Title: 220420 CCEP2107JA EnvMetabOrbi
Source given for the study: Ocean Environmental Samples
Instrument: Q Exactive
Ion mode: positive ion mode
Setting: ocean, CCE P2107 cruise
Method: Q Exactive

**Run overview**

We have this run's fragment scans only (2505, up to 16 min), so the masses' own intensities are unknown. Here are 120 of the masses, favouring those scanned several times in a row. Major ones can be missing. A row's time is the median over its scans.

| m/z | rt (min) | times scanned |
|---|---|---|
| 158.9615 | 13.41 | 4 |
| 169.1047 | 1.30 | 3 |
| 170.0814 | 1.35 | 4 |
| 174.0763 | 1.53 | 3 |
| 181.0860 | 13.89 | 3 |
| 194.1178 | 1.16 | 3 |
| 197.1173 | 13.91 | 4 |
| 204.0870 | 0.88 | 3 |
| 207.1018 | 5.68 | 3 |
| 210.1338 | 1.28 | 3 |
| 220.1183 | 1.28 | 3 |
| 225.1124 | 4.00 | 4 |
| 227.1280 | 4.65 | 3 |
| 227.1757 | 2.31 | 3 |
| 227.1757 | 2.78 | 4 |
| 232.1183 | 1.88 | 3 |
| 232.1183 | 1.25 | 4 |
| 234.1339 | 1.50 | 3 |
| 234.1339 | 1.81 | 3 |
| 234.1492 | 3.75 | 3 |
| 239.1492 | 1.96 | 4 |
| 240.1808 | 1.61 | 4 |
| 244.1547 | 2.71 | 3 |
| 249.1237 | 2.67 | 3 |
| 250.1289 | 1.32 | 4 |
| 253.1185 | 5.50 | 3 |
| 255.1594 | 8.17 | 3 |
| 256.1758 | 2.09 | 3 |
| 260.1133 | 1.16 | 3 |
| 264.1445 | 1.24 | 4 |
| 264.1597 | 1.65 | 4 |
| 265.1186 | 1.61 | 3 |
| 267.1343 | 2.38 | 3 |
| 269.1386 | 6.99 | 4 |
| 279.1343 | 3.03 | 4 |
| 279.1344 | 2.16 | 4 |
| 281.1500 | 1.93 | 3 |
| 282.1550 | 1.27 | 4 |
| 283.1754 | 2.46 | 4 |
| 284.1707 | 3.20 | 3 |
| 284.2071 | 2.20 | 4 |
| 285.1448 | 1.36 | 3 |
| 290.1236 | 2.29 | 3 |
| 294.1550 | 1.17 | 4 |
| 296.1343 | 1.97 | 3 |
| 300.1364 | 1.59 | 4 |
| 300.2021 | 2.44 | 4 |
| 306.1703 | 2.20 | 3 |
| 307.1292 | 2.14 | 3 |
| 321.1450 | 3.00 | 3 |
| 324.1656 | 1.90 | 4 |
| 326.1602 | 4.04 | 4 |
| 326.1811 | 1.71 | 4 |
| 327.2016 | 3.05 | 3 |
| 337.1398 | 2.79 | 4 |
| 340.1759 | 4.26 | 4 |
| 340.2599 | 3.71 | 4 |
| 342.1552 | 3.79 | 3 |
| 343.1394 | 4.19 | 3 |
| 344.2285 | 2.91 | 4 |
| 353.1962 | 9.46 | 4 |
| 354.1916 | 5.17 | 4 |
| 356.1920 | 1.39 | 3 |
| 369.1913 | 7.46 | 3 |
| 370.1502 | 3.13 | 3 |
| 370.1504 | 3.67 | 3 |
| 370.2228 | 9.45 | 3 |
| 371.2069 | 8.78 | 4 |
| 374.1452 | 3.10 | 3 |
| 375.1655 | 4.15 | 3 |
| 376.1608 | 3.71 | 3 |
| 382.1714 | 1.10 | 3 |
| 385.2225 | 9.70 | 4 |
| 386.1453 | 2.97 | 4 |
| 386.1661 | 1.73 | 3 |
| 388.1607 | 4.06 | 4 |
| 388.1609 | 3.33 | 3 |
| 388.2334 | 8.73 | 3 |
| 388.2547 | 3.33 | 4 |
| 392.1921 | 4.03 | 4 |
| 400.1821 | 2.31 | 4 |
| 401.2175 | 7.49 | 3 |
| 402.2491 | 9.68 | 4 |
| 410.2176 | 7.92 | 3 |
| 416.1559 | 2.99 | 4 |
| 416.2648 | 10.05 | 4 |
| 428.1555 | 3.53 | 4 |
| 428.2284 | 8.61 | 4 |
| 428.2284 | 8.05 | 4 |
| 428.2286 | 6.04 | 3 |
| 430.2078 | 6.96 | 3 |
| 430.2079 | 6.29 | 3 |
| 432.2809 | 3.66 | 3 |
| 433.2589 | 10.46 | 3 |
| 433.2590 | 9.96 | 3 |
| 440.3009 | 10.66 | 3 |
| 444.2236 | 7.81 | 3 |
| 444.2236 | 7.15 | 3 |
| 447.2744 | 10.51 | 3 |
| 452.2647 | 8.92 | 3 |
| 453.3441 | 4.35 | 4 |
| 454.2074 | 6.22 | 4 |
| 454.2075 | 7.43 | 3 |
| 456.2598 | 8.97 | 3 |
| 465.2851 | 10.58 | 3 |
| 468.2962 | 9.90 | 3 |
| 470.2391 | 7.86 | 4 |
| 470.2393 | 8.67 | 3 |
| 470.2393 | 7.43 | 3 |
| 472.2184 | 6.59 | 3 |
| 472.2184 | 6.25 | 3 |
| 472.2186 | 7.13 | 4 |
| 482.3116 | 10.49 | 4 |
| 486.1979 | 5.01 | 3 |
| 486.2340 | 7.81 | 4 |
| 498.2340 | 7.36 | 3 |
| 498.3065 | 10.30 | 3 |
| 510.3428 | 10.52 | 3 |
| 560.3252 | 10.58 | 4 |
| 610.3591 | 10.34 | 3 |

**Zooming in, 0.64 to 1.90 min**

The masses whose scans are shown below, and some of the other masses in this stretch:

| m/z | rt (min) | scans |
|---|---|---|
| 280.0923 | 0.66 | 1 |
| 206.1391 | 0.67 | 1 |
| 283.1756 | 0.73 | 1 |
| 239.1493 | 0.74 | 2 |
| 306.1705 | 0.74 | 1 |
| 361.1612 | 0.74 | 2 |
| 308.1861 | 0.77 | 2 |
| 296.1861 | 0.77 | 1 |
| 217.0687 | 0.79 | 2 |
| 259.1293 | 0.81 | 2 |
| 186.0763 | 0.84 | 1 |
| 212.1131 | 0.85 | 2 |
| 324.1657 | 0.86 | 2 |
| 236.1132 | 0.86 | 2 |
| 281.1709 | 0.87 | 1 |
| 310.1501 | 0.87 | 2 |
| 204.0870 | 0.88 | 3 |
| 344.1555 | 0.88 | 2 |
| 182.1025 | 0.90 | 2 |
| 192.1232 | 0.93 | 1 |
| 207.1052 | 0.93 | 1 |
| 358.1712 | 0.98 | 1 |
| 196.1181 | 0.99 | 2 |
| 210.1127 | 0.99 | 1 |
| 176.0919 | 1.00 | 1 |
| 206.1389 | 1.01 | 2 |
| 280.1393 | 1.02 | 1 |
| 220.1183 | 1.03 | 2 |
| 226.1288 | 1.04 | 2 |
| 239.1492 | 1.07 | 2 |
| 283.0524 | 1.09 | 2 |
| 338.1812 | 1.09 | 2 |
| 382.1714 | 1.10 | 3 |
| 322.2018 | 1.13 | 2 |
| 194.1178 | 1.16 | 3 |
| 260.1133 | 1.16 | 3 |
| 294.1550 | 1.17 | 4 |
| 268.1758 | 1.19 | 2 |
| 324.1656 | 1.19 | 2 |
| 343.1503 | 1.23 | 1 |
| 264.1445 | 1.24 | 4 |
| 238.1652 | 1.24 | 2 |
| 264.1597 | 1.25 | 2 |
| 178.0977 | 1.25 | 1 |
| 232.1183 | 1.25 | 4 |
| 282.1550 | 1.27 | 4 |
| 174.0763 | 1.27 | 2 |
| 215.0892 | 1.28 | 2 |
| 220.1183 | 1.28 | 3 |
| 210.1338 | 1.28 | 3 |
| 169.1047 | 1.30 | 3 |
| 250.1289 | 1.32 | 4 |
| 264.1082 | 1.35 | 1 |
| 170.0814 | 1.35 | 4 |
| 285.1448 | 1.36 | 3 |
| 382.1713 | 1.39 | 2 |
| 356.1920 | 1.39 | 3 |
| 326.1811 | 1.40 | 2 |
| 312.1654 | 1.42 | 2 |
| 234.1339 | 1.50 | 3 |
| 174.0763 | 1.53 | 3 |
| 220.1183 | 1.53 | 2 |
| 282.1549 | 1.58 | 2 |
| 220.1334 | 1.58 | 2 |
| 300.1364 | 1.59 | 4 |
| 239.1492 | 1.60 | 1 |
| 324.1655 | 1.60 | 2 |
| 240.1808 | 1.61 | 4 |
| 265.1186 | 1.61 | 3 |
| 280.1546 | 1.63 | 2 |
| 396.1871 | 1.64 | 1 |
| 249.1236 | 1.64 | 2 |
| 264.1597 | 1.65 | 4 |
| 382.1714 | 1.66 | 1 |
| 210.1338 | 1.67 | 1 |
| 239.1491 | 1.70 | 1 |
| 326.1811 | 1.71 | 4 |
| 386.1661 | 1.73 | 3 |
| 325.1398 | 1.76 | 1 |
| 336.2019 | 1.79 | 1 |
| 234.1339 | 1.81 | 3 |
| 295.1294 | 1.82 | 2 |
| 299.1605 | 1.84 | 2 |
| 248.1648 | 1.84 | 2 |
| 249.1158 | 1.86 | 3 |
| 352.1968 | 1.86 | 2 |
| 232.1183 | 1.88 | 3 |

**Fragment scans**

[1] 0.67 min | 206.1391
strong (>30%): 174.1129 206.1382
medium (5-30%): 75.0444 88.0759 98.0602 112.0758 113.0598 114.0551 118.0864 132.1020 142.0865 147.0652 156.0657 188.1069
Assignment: Tentatively 4-(dimethylamino)-2-methoxy-6-methyloxane-3,5-diol, COC1OC(C)C(O)C(N(C)C)C1O or a related isomer (C9H19NO4, [M+H]+). (p = 0.51).
Peak formulas, by exact mass:
  75.0444: C3H7O2+
  88.0759: C4H10NO+
  98.0602: C5H8NO+
  112.0758: C6H10NO+
  113.0598: C6H9O2+
  118.0864: C5H12NO2+ loss of C4H8O2
  132.1020: C6H14NO2+ loss of C3H6O2
  142.0865: C7H12NO2+
  147.0652: C6H11O4+ loss of C3H9N
  174.1129: C8H16NO3+ loss of CH4O
  206.1382: C9H20NO4+ precursor
Structure candidates for C9H19NO4 [M+H]+, most likely first:
  4-(dimethylamino)-2-methoxy-6-methyloxane-3,5-diol, COC1OC(C)C(O)C(N(C)C)C1O (0.27)
  something else (0.73)

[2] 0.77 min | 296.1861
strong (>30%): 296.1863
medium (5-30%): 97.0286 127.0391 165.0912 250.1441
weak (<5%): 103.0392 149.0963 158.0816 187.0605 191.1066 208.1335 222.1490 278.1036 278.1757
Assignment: Ion formula C16H26NO4+; adduct and structure open. (p = 0.99).
Peak formulas, by exact mass:
  97.0286: C5H5O2+
  103.0392: C4H7O3+
  127.0391: C6H7O3+
  149.0963: C10H13O+
  158.0816: C7H12NO3+
  165.0912: C10H13O2+
  191.1066: C12H15O2+
  208.1335: C12H18NO2+ loss of C4H8O2
  222.1490: C13H20NO2+ loss of C3H6O2
  250.1441: C14H20NO3+ loss of C2H6O
  278.1757: C16H24NO3+ loss of H2O
  296.1863: C16H26NO4+ precursor

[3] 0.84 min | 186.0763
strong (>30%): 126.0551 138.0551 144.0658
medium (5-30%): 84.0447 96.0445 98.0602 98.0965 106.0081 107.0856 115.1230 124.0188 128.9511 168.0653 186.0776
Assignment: Ion formula C8H12NO4+; adduct and structure open. May be an in-source fragment. (p = 1.00).
Peak formulas, by exact mass:
  84.0447: C4H6NO+
  96.0445: C5H6NO+ loss of C3H6O3
  98.0602: C5H8NO+ loss of C3H4O3
  98.0965: C6H12N+ loss of C2O4
  126.0551: C6H8NO2+ loss of C2H4O2
  138.0551: C7H8NO2+ loss of CH4O2
  144.0658: C6H10NO3+ loss of C2H2O
  168.0653: C8H10NO3+ loss of H2O
  186.0776: C8H12NO4+ precursor

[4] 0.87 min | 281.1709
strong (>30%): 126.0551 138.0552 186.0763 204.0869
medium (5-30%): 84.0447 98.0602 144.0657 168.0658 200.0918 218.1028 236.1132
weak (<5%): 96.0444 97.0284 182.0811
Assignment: Likely formula C11H21NO6 ([M+NH4]+, ion C11H25N2O6+). (p = 0.93).
Peak formulas, by exact mass:
  84.0447: C4H6NO+
  96.0444: C5H6NO+
  97.0284: C5H5O2+
  98.0602: C5H8NO+
  126.0551: C6H8NO2+
  138.0552: C7H8NO2+
  144.0657: C6H10NO3+
  168.0658: C8H10NO3+
  186.0763: C8H12NO4+
  200.0918: C9H14NO4+
  204.0869: C8H14NO5+
  218.1028: C9H16NO5+
  236.1132: C9H18NO6+ loss of C2H7N
Structure candidates for C11H21NO6 [M+NH4]+, most likely first:
  CC(=O)NC1C(OC(C)C)OC(CO)C(O)C1O (0.41)
  CCCOC1OC(CO)C(O)C(O)C1NC(C)=O (0.26)
  something else (0.33)

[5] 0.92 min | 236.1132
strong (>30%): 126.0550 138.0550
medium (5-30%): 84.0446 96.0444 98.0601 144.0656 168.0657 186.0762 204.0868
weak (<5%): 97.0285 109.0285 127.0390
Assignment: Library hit: Methyl 2-acetamido-2-deoxy-beta-D-glucopyranoside; C9H17NO6; [M+H]+; COC1OC(CO)C(O)C(O)C1NC(C)=O.
Peak formulas, by exact mass:
  84.0446: C4H6NO+
  96.0444: C5H6NO+
  126.0550: C6H8NO2+
  138.0550: C7H8NO2+
  144.0656: C6H10NO3+ loss of C3H8O3
  168.0657: C8H10NO3+
  186.0762: C8H12NO4+
  204.0868: C8H14NO5+ HexNAc oxonium

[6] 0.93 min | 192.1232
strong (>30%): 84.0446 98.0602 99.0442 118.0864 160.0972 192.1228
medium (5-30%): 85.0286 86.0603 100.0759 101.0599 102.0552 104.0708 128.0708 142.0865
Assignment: Ion formula C8H18NO4+; adduct and structure open. (p = 1.00).
Peak formulas, by exact mass:
  84.0446: C4H6NO+
  85.0286: C4H5O2+
  86.0603: C4H8NO+
  98.0602: C5H8NO+
  99.0442: C5H7O2+
  100.0759: C5H10NO+ loss of C3H8O3
  101.0599: C5H9O2+ loss of C3H9NO2
  102.0552: C4H8NO2+ loss of C4H10O2
  104.0708: C4H10NO2+ loss of C4H8O2
  118.0864: C5H12NO2+ loss of C3H6O2
  128.0708: C6H10NO2+
  142.0865: C7H12NO2+
  160.0972: C7H14NO3+ loss of CH4O
  192.1228: C8H18NO4+ precursor

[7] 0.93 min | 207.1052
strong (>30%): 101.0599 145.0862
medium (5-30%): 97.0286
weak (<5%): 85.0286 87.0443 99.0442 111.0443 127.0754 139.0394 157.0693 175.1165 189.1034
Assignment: Level 4: C9H18O3S | [M+H]+.
Peak formulas, by exact mass:
  87.0443: C4H7O2+
  97.0286: C5H5O2+
  101.0599: C5H9O2+
  145.0862: C7H13O3+ loss of C2H6S

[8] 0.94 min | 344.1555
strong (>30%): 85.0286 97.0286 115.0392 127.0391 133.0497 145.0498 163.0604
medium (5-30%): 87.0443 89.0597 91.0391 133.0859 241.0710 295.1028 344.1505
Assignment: Likely formula C12H22O10 ([M+NH4]+, ion C12H26NO10+). (p = 0.98). Likely class: Organooxygen compounds.
Peak formulas, by exact mass:
  85.0286: C4H5O2+
  87.0443: C4H7O2+
  89.0597: C4H9O2+
  91.0391: C3H7O3+
  97.0286: C5H5O2+
  115.0392: C5H7O3+
  127.0391: C6H7O3+
  133.0497: C5H9O4+
  133.0859: C6H13O3+
  145.0498: C6H9O4+
  163.0604: C6H11O5+
  241.0710: C11H13O6+
  295.1028: C11H19O9+

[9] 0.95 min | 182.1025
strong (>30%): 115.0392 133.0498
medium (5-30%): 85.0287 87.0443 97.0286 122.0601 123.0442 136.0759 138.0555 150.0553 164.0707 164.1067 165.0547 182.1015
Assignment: Likely formula C6H12O5 ([M+NH4]+, ion C6H16NO5+). (p = 0.96).
Peak formulas, by exact mass:
  85.0287: C4H5O2+
  87.0443: C4H7O2+
  97.0286: C5H5O2+
  115.0392: C5H7O3+
  133.0498: C5H9O4+
  182.1015: C6H16NO5+ precursor

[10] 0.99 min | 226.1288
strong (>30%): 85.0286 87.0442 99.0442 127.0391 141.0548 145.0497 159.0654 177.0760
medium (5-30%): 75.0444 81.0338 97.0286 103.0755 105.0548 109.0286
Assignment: Likely formula C8H16O6 ([M+NH4]+, ion C8H20NO6+). (p = 1.00).
Peak formulas, by exact mass:
  75.0444: C3H7O2+
  81.0338: C5H5O+
  85.0286: C4H5O2+
  87.0442: C4H7O2+
  97.0286: C5H5O2+
  99.0442: C5H7O2+
  103.0755: C5H11O2+
  105.0548: C4H9O3+
  109.0286: C6H5O2+
  127.0391: C6H7O3+
  141.0548: C7H9O3+
  145.0497: C6H9O4+
  159.0654: C7H11O4+
  177.0760: C7H13O5+

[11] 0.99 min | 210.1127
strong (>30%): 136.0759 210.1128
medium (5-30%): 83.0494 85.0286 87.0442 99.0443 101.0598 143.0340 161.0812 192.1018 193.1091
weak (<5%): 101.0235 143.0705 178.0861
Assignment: Ion formula C11H16NO3+; adduct and structure open. (p = 1.00).
Peak formulas, by exact mass:
  83.0494: C5H7O+
  85.0286: C4H5O2+
  87.0442: C4H7O2+
  99.0443: C5H7O2+
  101.0235: C4H5O3+
  101.0598: C5H9O2+
  136.0759: C8H10NO+ loss of C3H6O2
  143.0705: C7H11O3+ loss of C4H5N
  178.0861: C10H12NO2+ loss of CH4O
  192.1018: C11H14NO2+ loss of H2O
  193.1091: C11H15NO2+•
  210.1128: C11H16NO3+ precursor

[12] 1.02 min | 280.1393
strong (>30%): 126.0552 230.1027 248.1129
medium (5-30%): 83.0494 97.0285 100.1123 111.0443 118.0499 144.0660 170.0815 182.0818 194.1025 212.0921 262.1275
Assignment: Likely formula C11H21NO7 ([M+H]+, ion C11H22NO7+). (p = 0.93).
Peak formulas, by exact mass:
  83.0494: C5H7O+
  97.0285: C5H5O2+
  100.1123: C6H14N+
  111.0443: C6H7O2+
  118.0499: C4H8NO3+
  126.0552: C6H8NO2+
  144.0660: C6H10NO3+
  170.0815: C8H12NO3+
  182.0818: C9H12NO3+
  194.1025: C7H16NO5+ loss of C4H6O2
  212.0921: C10H14NO4+
  230.1027: C10H16NO5+
  248.1129: C10H18NO6+ loss of CH4O

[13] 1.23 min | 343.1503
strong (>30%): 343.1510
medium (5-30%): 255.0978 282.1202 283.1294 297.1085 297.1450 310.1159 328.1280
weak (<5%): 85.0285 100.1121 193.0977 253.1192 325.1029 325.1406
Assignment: Likely formula C15H22N2O7 ([M+H]+, ion C15H23N2O7+). (p = 0.96).
Peak formulas, by exact mass:
  85.0285: C4H5O2+
  100.1121: C6H14N+
  193.0977: C10H13N2O2+
  253.1192: C12H17N2O4+ loss of C3H6O3
  255.0978: C11H15N2O5+ loss of C4H8O2
  283.1294: C13H19N2O5+ loss of C2H4O2
  297.1085: C13H17N2O6+ loss of C2H6O
  297.1450: C14H21N2O5+ loss of CH2O2
  310.1159: C14H18N2O6+•
  325.1406: C15H21N2O6+ loss of H2O
  343.1510: C15H23N2O7+ precursor

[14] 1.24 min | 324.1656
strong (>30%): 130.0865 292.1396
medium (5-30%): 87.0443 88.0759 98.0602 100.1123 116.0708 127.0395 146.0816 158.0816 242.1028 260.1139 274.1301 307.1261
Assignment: Likely formula C13H25NO8 ([M+H]+, ion C13H26NO8+). (p = 0.98). Likely class: Organooxygen compounds.
Peak formulas, by exact mass:
  87.0443: C4H7O2+
  88.0759: C4H10NO+
  98.0602: C5H8NO+
  100.1123: C6H14N+
  116.0708: C5H10NO2+
  127.0395: C6H7O3+
  130.0865: C6H12NO2+
  146.0816: C6H12NO3+
  158.0816: C7H12NO3+
  242.1028: C11H16NO5+
  260.1139: C11H18NO6+
  292.1396: C12H22NO7+ loss of CH4O

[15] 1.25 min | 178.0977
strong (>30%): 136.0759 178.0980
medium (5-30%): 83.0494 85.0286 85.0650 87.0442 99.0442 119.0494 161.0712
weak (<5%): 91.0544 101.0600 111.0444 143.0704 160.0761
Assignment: Ion formula C9H12N3O+; adduct and structure open. (p = 0.99).
Peak formulas, by exact mass:
  83.0494: C5H7O+ loss of C4H5N3
  85.0650: C5H9O+ loss of C4H3N3
  91.0544: C7H7+ loss of C2H5N3O
  119.0494: C8H7O+ loss of CH5N3
  136.0759: C8H10NO+ loss of CH2N2
  161.0712: C9H9N2O+ loss of NH3
  178.0980: C9H12N3O+ precursor

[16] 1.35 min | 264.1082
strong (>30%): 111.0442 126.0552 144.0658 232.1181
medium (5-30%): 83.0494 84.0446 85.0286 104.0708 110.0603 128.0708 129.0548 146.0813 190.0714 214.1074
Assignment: Likely formula C10H17NO7 ([M+H]+, ion C10H18NO7+). (p = 0.85).
Peak formulas, by exact mass:
  83.0494: C5H7O+
  84.0446: C4H6NO+
  85.0286: C4H5O2+
  104.0708: C4H10NO2+
  110.0603: C6H8NO+
  111.0442: C6H7O2+
  126.0552: C6H8NO2+
  128.0708: C6H10NO2+
  129.0548: C6H9O3+
  144.0658: C6H10NO3+
  146.0813: C6H12NO3+
  190.0714: C7H12NO5+ loss of C3H6O2

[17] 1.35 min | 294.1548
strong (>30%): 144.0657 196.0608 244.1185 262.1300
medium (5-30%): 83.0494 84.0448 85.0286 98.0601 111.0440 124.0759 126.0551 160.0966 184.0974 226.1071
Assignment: Likely formula C12H23NO7 ([M+H]+, ion C12H24NO7+). (p = 0.95).
Peak formulas, by exact mass:
  83.0494: C5H7O+
  84.0448: C4H6NO+
  85.0286: C4H5O2+
  98.0601: C5H8NO+
  111.0440: C6H7O2+
  124.0759: C7H10NO+
  126.0551: C6H8NO2+
  144.0657: C6H10NO3+
  160.0966: C7H14NO3+
  184.0974: C9H14NO3+
  196.0608: C9H10NO4+
  226.1071: C11H16NO4+
  244.1185: C11H18NO5+

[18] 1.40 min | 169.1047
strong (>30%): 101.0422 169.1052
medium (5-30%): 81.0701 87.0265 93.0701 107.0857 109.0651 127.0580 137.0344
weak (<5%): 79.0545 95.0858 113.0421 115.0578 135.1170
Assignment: Ion formula C10H17S+; adduct and structure open. (p = 0.99).
Peak formulas, by exact mass:
  79.0545: C6H7+ loss of C4H10S
  81.0701: C6H9+ loss of C4H8S
  87.0265: C4H7S+ loss of C6H10
  93.0701: C7H9+ loss of C3H8S
  95.0858: C7H11+ loss of C3H6S
  101.0422: C5H9S+ loss of C5H8
  107.0857: C8H11+ loss of C2H6S
  113.0421: C6H9S+ loss of C4H8
  115.0578: C6H11S+ loss of C4H6
  127.0580: C7H11S+ loss of C3H6
  135.1170: C10H15+ loss of H2S
  169.1052: C10H17S+ precursor

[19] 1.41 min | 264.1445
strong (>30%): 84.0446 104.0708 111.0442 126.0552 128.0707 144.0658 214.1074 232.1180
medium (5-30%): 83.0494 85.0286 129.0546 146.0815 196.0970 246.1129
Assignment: Likely formula C11H21NO6 ([M+H]+, ion C11H22NO6+). (p = 0.98).
Peak formulas, by exact mass:
  83.0494: C5H7O+
  84.0446: C4H6NO+
  85.0286: C4H5O2+
  104.0708: C4H10NO2+
  111.0442: C6H7O2+
  126.0552: C6H8NO2+
  128.0707: C6H10NO2+
  129.0546: C6H9O3+
  144.0658: C6H10NO3+
  146.0815: C6H12NO3+
  196.0970: C10H14NO3+
  214.1074: C10H16NO4+
  232.1180: C10H18NO5+ loss of CH4O

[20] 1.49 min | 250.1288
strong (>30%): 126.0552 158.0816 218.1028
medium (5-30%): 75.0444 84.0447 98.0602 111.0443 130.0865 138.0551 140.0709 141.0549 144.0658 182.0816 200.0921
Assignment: Likely formula C10H19NO6 ([M+H]+, ion C10H20NO6+). (p = 0.96).
Peak formulas, by exact mass:
  75.0444: C3H7O2+
  84.0447: C4H6NO+
  98.0602: C5H8NO+
  111.0443: C6H7O2+
  126.0552: C6H8NO2+
  130.0865: C6H12NO2+
  138.0551: C7H8NO2+
  140.0709: C7H10NO2+
  141.0549: C7H9O3+
  144.0658: C6H10NO3+
  158.0816: C7H12NO3+ loss of C3H8O3
  182.0816: C9H12NO3+
  200.0921: C9H14NO4+
  218.1028: C9H16NO5+ loss of CH4O

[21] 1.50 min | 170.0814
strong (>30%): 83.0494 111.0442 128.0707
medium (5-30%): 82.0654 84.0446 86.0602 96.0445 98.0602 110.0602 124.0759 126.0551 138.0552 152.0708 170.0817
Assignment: Ion formula C8H12NO3+; adduct and structure open. May be an in-source fragment. (p = 1.00).
Peak formulas, by exact mass:
  82.0654: C5H8N+ loss of C3H4O3
  83.0494: C5H7O+ loss of C3H5NO2
  84.0446: C4H6NO+ loss of C4H6O2
  86.0602: C4H8NO+ loss of C4H4O2
  96.0445: C5H6NO+ loss of C3H6O2
  98.0602: C5H8NO+ loss of C3H4O2
  110.0602: C6H8NO+ loss of C2H4O2
  111.0442: C6H7O2+ loss of C2H5NO
  124.0759: C7H10NO+ loss of CH2O2
  126.0551: C6H8NO2+ loss of C2H4O
  128.0707: C6H10NO2+ loss of C2H2O
  138.0552: C7H8NO2+ loss of CH4O
  152.0708: C8H10NO2+ loss of H2O
  170.0817: C8H12NO3+ precursor

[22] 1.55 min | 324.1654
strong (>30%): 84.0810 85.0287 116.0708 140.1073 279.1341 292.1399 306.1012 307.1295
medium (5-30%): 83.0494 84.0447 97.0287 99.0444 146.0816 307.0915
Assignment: Neutral losses: CH4O to 292.1399. Tentative formulas, best first: C13H26NO8+ 0.53. Assuming C13H26NO8+: assigned product ions: 292.1399 C12H22NO7+, 99.0444 C5H7O2+, 97.0287 C5H5O2+, 85.0287 C4H5O2+, 83.0494 C5H7O+. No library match.

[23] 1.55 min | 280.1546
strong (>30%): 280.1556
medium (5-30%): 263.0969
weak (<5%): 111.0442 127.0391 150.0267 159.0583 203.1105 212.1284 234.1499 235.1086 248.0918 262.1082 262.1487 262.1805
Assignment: Best ion formula, uncertain: C15H22NO4+.

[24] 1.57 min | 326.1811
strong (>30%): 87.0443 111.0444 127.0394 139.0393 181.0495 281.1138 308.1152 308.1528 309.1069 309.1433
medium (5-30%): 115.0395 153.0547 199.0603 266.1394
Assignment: Small ions: 115.0395 C5H7O3+, 111.0444 C6H7O2+, 87.0443 C4H7O2+. Formula: undetermined. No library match.

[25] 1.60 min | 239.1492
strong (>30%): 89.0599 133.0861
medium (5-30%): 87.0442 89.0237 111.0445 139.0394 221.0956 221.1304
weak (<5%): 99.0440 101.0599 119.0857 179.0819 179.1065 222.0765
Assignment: Small ions: 133.0861 C6H13O3+, 89.0599 C4H9O2+. Tentative formulas, best first: C10H23O6+ 0.49. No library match.

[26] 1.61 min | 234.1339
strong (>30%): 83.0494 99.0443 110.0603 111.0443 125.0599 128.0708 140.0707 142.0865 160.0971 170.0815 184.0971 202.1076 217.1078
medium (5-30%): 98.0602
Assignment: Tentatively N-(4-hydroxy-2,5-dimethoxy-6-methyloxan-3-yl)acetamide, COC1OC(C)C(OC)C(O)C1NC(C)=O or a related isomer (C10H19NO5, [M+H]+). (p = 0.50).
Peak formulas, by exact mass:
  83.0494: C5H7O+
  98.0602: C5H8NO+
  99.0443: C5H7O2+
  110.0603: C6H8NO+
  111.0443: C6H7O2+
  125.0599: C7H9O2+
  128.0708: C6H10NO2+
  140.0707: C7H10NO2+
  142.0865: C7H12NO2+ loss of C3H8O3
  160.0971: C7H14NO3+ loss of C3H6O2
  170.0815: C8H12NO3+
  184.0971: C9H14NO3+
  202.1076: C9H16NO4+ loss of CH4O
  217.1078: C10H17O5+ loss of NH3

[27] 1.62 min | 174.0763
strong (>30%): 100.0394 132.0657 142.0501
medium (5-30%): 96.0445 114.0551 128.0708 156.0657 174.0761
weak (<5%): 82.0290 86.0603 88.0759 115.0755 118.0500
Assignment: Likely formula C7H11NO4 ([M+H]+, ion C7H12NO4+). (p = 0.90).
Peak formulas, by exact mass:
  86.0603: C4H8NO+ loss of C3H4O3
  96.0445: C5H6NO+ loss of C2H6O3
  100.0394: C4H6NO2+ loss of C3H6O2
  114.0551: C5H8NO2+ loss of C2H4O2
  128.0708: C6H10NO2+ loss of CH2O2
  132.0657: C5H10NO3+ loss of C2H2O
  142.0501: C6H8NO3+ loss of CH4O
  156.0657: C7H10NO3+ loss of H2O
  174.0761: C7H12NO4+ precursor

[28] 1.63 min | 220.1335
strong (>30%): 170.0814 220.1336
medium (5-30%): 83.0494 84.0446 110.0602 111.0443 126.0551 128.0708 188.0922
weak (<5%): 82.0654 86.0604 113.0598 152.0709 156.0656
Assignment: Likely formula C13H17NO2 ([M+H]+, ion C13H18NO2+). (p = 0.79).
Peak formulas, by exact mass:
  82.0654: C5H8N+
  83.0494: C5H7O+
  84.0446: C4H6NO+
  86.0604: C4H8NO+
  110.0602: C6H8NO+
  111.0443: C6H7O2+
  113.0598: C6H9O2+
  126.0551: C6H8NO2+ loss of C7H10
  128.0708: C6H10NO2+ loss of C7H8
  152.0709: C8H10NO2+ loss of C5H8
  220.1336: C13H18NO2+ precursor

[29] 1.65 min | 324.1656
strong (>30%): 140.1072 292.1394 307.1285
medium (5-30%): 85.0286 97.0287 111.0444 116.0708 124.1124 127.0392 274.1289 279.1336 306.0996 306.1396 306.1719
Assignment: Neutral losses: CH4O to 292.1394. Small ions: 140.1072 C8H14NO+, 124.1124 C8H14N+, 116.0708 C5H10NO2+, 111.0444 C6H7O2+, 97.0287 C5H5O2+, 85.0286 C4H5O2+. Formula: undetermined. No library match.

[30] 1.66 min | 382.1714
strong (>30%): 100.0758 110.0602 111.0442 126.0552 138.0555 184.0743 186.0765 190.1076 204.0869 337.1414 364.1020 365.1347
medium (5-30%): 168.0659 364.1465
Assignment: Tentative formulas, best first: C15H28NO10+ 0.59. Assuming C15H28NO10+: fragments: 204.0869 C8H14NO5+, 190.1076 C8H16NO4+, 186.0765 C8H12NO4+, 168.0659 C8H10NO3+, 111.0442 C6H7O2+. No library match.

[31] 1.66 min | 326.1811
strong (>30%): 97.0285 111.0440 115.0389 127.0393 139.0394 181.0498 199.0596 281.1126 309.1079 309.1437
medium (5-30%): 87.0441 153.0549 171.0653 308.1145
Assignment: Best ion formula, uncertain: C13H28NO8+. This spectrum alone may not be enough to confirm it.

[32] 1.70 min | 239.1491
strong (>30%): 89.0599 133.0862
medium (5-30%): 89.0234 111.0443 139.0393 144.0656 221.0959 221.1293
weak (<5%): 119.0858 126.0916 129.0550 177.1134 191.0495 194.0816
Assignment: [M+H]+ of C10H22O6, probably pentaethylene glycol, OCCOCCOCCOCCOCCO. (p = 0.76).
Peak formulas, by exact mass:
  89.0234: C3H5O3+
  89.0599: C4H9O2+ from *CCOCCO
  111.0443: C6H7O2+
  129.0550: C6H9O3+
  133.0862: C6H13O3+ from *CCOCCOCCO
  177.1134: C8H17O4+ from *CCOCCOCCOCCO
Structure candidates for C10H22O6 [M+H]+, most likely first:
  pentaethylene glycol, OCCOCCOCCOCCOCCO (0.76)
  something else (0.24)

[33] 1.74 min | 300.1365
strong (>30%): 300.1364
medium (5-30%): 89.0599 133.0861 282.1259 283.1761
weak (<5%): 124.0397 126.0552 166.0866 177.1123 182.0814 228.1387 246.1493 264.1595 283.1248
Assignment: Neutral losses: H2O to 282.1259. Small ions: 166.0866 C9H12NO2+, 133.0861 C6H13O3+, 126.0552 C6H8NO2+, 89.0599 C4H9O2+. Tentative formulas, best first: C14H23NO4P+ 0.69; C15H23ClNO3+ 0.27. If right, neutral C14H22NO4P, [M+H]+. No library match.

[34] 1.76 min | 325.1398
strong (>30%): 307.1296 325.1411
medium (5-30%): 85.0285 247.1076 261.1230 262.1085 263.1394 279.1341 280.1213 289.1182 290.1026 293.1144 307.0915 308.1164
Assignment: Likely formula C15H20N2O6 ([M+H]+, ion C15H21N2O6+). (p = 0.86).
Peak formulas, by exact mass:
  85.0285: C4H5O2+
  247.1076: C13H15N2O3+ loss of C2H6O3
  261.1230: C14H17N2O3+ loss of CH2O2 + H2O
  262.1085: C14H16NO4+ loss of CH5NO2
  263.1394: C14H19N2O3+ loss of CH2O3
  279.1341: C14H19N2O4+ loss of CH2O2
  289.1182: C15H17N2O4+ loss of 2 H2O
  290.1026: C15H16NO5+ loss of H2O + NH3
  293.1144: C14H17N2O5+ loss of CH4O
  307.1296: C15H19N2O5+ loss of H2O
  325.1411: C15H21N2O6+ precursor

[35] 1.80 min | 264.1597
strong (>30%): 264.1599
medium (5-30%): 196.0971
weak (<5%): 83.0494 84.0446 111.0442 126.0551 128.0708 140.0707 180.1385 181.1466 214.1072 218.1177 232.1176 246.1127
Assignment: Best ion formula, uncertain: C15H22NO3+. (p = 0.81).
Peak formulas, by exact mass:
  83.0494: C5H7O+
  84.0446: C4H6NO+
  111.0442: C6H7O2+
  126.0551: C6H8NO2+
  128.0708: C6H10NO2+
  140.0707: C7H10NO2+
  180.1385: C11H18NO+ loss of C4H4O2
  196.0971: C10H14NO3+ loss of C5H8
  218.1177: C13H16NO2+ loss of C2H6O
  264.1599: C15H22NO3+ precursor

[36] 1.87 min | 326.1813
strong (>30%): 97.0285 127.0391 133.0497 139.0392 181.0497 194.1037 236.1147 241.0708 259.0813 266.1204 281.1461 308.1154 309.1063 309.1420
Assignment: Best ion formula, uncertain: C13H28NO8+. This spectrum alone may not be enough to confirm it.

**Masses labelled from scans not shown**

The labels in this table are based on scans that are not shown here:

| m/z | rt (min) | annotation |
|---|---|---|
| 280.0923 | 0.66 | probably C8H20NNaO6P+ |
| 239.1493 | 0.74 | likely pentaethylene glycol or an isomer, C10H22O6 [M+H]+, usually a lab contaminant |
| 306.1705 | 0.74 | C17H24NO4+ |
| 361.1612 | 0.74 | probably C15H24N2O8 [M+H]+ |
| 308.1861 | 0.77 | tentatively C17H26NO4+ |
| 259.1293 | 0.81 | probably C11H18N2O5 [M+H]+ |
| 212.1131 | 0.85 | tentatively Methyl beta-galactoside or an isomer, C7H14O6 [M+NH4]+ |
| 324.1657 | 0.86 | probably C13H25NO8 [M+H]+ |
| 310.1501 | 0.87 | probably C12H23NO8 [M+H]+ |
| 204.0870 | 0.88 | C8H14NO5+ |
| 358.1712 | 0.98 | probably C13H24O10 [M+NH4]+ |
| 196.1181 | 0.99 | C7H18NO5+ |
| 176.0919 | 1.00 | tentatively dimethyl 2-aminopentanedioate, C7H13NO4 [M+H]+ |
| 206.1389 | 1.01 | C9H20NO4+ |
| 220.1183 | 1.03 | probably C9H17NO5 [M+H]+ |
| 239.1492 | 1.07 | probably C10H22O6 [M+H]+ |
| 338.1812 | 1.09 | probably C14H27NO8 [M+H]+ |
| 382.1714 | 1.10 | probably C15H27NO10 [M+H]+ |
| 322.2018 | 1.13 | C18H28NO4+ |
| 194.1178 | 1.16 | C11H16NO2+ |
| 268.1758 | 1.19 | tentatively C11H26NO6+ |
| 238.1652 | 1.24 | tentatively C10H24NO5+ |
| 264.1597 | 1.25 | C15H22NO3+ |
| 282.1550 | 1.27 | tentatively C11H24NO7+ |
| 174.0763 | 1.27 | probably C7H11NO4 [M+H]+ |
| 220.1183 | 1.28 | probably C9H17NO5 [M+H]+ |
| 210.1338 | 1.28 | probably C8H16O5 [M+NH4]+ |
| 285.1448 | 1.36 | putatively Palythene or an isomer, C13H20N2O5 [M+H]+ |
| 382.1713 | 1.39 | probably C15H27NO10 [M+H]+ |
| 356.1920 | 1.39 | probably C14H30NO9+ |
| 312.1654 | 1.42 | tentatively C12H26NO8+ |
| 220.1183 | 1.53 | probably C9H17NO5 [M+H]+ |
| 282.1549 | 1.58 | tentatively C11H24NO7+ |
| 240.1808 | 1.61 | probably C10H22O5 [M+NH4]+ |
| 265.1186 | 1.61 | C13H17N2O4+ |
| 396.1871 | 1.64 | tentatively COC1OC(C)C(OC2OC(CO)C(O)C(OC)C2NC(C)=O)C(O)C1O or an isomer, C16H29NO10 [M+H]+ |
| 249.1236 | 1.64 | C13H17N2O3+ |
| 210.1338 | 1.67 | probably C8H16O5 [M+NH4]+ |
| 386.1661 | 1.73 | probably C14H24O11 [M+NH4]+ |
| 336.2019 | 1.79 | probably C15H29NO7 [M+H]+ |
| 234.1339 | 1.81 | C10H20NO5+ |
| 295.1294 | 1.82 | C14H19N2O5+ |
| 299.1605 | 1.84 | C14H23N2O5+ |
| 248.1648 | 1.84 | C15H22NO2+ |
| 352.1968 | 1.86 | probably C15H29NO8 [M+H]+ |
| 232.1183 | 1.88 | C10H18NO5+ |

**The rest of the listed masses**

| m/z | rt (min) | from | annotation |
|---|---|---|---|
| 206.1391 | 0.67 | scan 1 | tentatively 4-(dimethylamino)-2-methoxy-6-methyloxane-3,5-diol or an isomer, C9H19NO4 [M+H]+ |
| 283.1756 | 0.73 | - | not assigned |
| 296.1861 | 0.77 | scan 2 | C16H26NO4+ |
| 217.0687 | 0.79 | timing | probably [M+Na]+ of the molecule that gives 212.1131 (tentatively Methyl beta-galactoside or an isomer) |
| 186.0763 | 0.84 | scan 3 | C8H12NO4+ |
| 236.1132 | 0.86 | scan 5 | putatively Methyl 2-acetamido-2-deoxy-beta-D-glucopyranoside, C9H17NO6 [M+H]+ |
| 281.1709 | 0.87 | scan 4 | probably C11H21NO6 [M+NH4]+ |
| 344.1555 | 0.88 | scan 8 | probably C12H22O10 [M+NH4]+ |
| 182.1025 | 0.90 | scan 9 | probably C6H12O5 [M+NH4]+ |
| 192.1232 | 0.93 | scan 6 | C8H18NO4+ |
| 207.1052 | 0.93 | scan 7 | probably C9H18O3S [M+H]+ |
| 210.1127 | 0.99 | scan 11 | C11H16NO3+ |
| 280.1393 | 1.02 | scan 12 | probably C11H21NO7 [M+H]+ |
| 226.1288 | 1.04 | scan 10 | probably C8H16O6 [M+NH4]+ |
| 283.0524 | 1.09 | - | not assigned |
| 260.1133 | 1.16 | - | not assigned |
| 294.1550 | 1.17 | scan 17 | probably C12H23NO7 [M+H]+ |
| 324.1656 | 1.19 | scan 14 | probably C13H25NO8 [M+H]+ |
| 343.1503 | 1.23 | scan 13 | probably C15H22N2O7 [M+H]+ |
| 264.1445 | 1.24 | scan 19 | probably C11H21NO6 [M+H]+ |
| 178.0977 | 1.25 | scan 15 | C9H12N3O+ |
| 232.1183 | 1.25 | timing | probably [M+H-H2O]+ of the molecule that gives 250.1289 (C10H19NO6) |
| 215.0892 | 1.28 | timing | probably [M+Na]+ of the molecule that gives 210.1338 (C8H16O5) |
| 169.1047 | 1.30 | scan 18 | C10H17S+ |
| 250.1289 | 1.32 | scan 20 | probably C10H19NO6 [M+H]+ |
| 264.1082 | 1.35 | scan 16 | probably C10H17NO7 [M+H]+ |
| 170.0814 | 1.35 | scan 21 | C8H12NO3+ |
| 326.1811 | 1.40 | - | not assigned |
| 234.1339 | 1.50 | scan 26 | tentatively N-(4-hydroxy-2,5-dimethoxy-6-methyloxan-3-yl)acetamide or an isomer, C10H19NO5 [M+H]+ |
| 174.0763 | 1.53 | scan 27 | probably C7H11NO4 [M+H]+ |
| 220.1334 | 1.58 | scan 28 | probably C13H17NO2 [M+H]+ |
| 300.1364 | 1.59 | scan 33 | not assigned |
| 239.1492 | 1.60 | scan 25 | not assigned |
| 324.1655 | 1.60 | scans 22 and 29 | not assigned |
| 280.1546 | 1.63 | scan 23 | tentatively C15H22NO4+ |
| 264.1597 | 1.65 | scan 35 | tentatively C15H22NO3+ |
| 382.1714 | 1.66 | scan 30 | not assigned |
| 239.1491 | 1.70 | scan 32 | likely pentaethylene glycol, C10H22O6 [M+H]+, usually a lab contaminant |
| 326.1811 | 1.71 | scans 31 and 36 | tentatively C13H28NO8+ |
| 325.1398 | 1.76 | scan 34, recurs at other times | probably C15H20N2O6 [M+H]+ (perhaps background, or a peak's tail) |
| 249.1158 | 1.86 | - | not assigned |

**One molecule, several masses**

- At 0.85 min, 2 masses probably come from one molecule, tentatively Methyl beta-galactoside or an isomer (C7H14O6): 212.1131 [M+NH4]+ and 217.0687 [M+Na]+.
- At 1.28 min, 2 masses probably come from one molecule, C8H16O5: 210.1338 [M+NH4]+ and 215.0892 [M+Na]+.
- At 1.32 min, 2 masses probably come from one molecule, C10H19NO6: 250.1289 [M+H]+ and 232.1183 [M+H-H2O]+.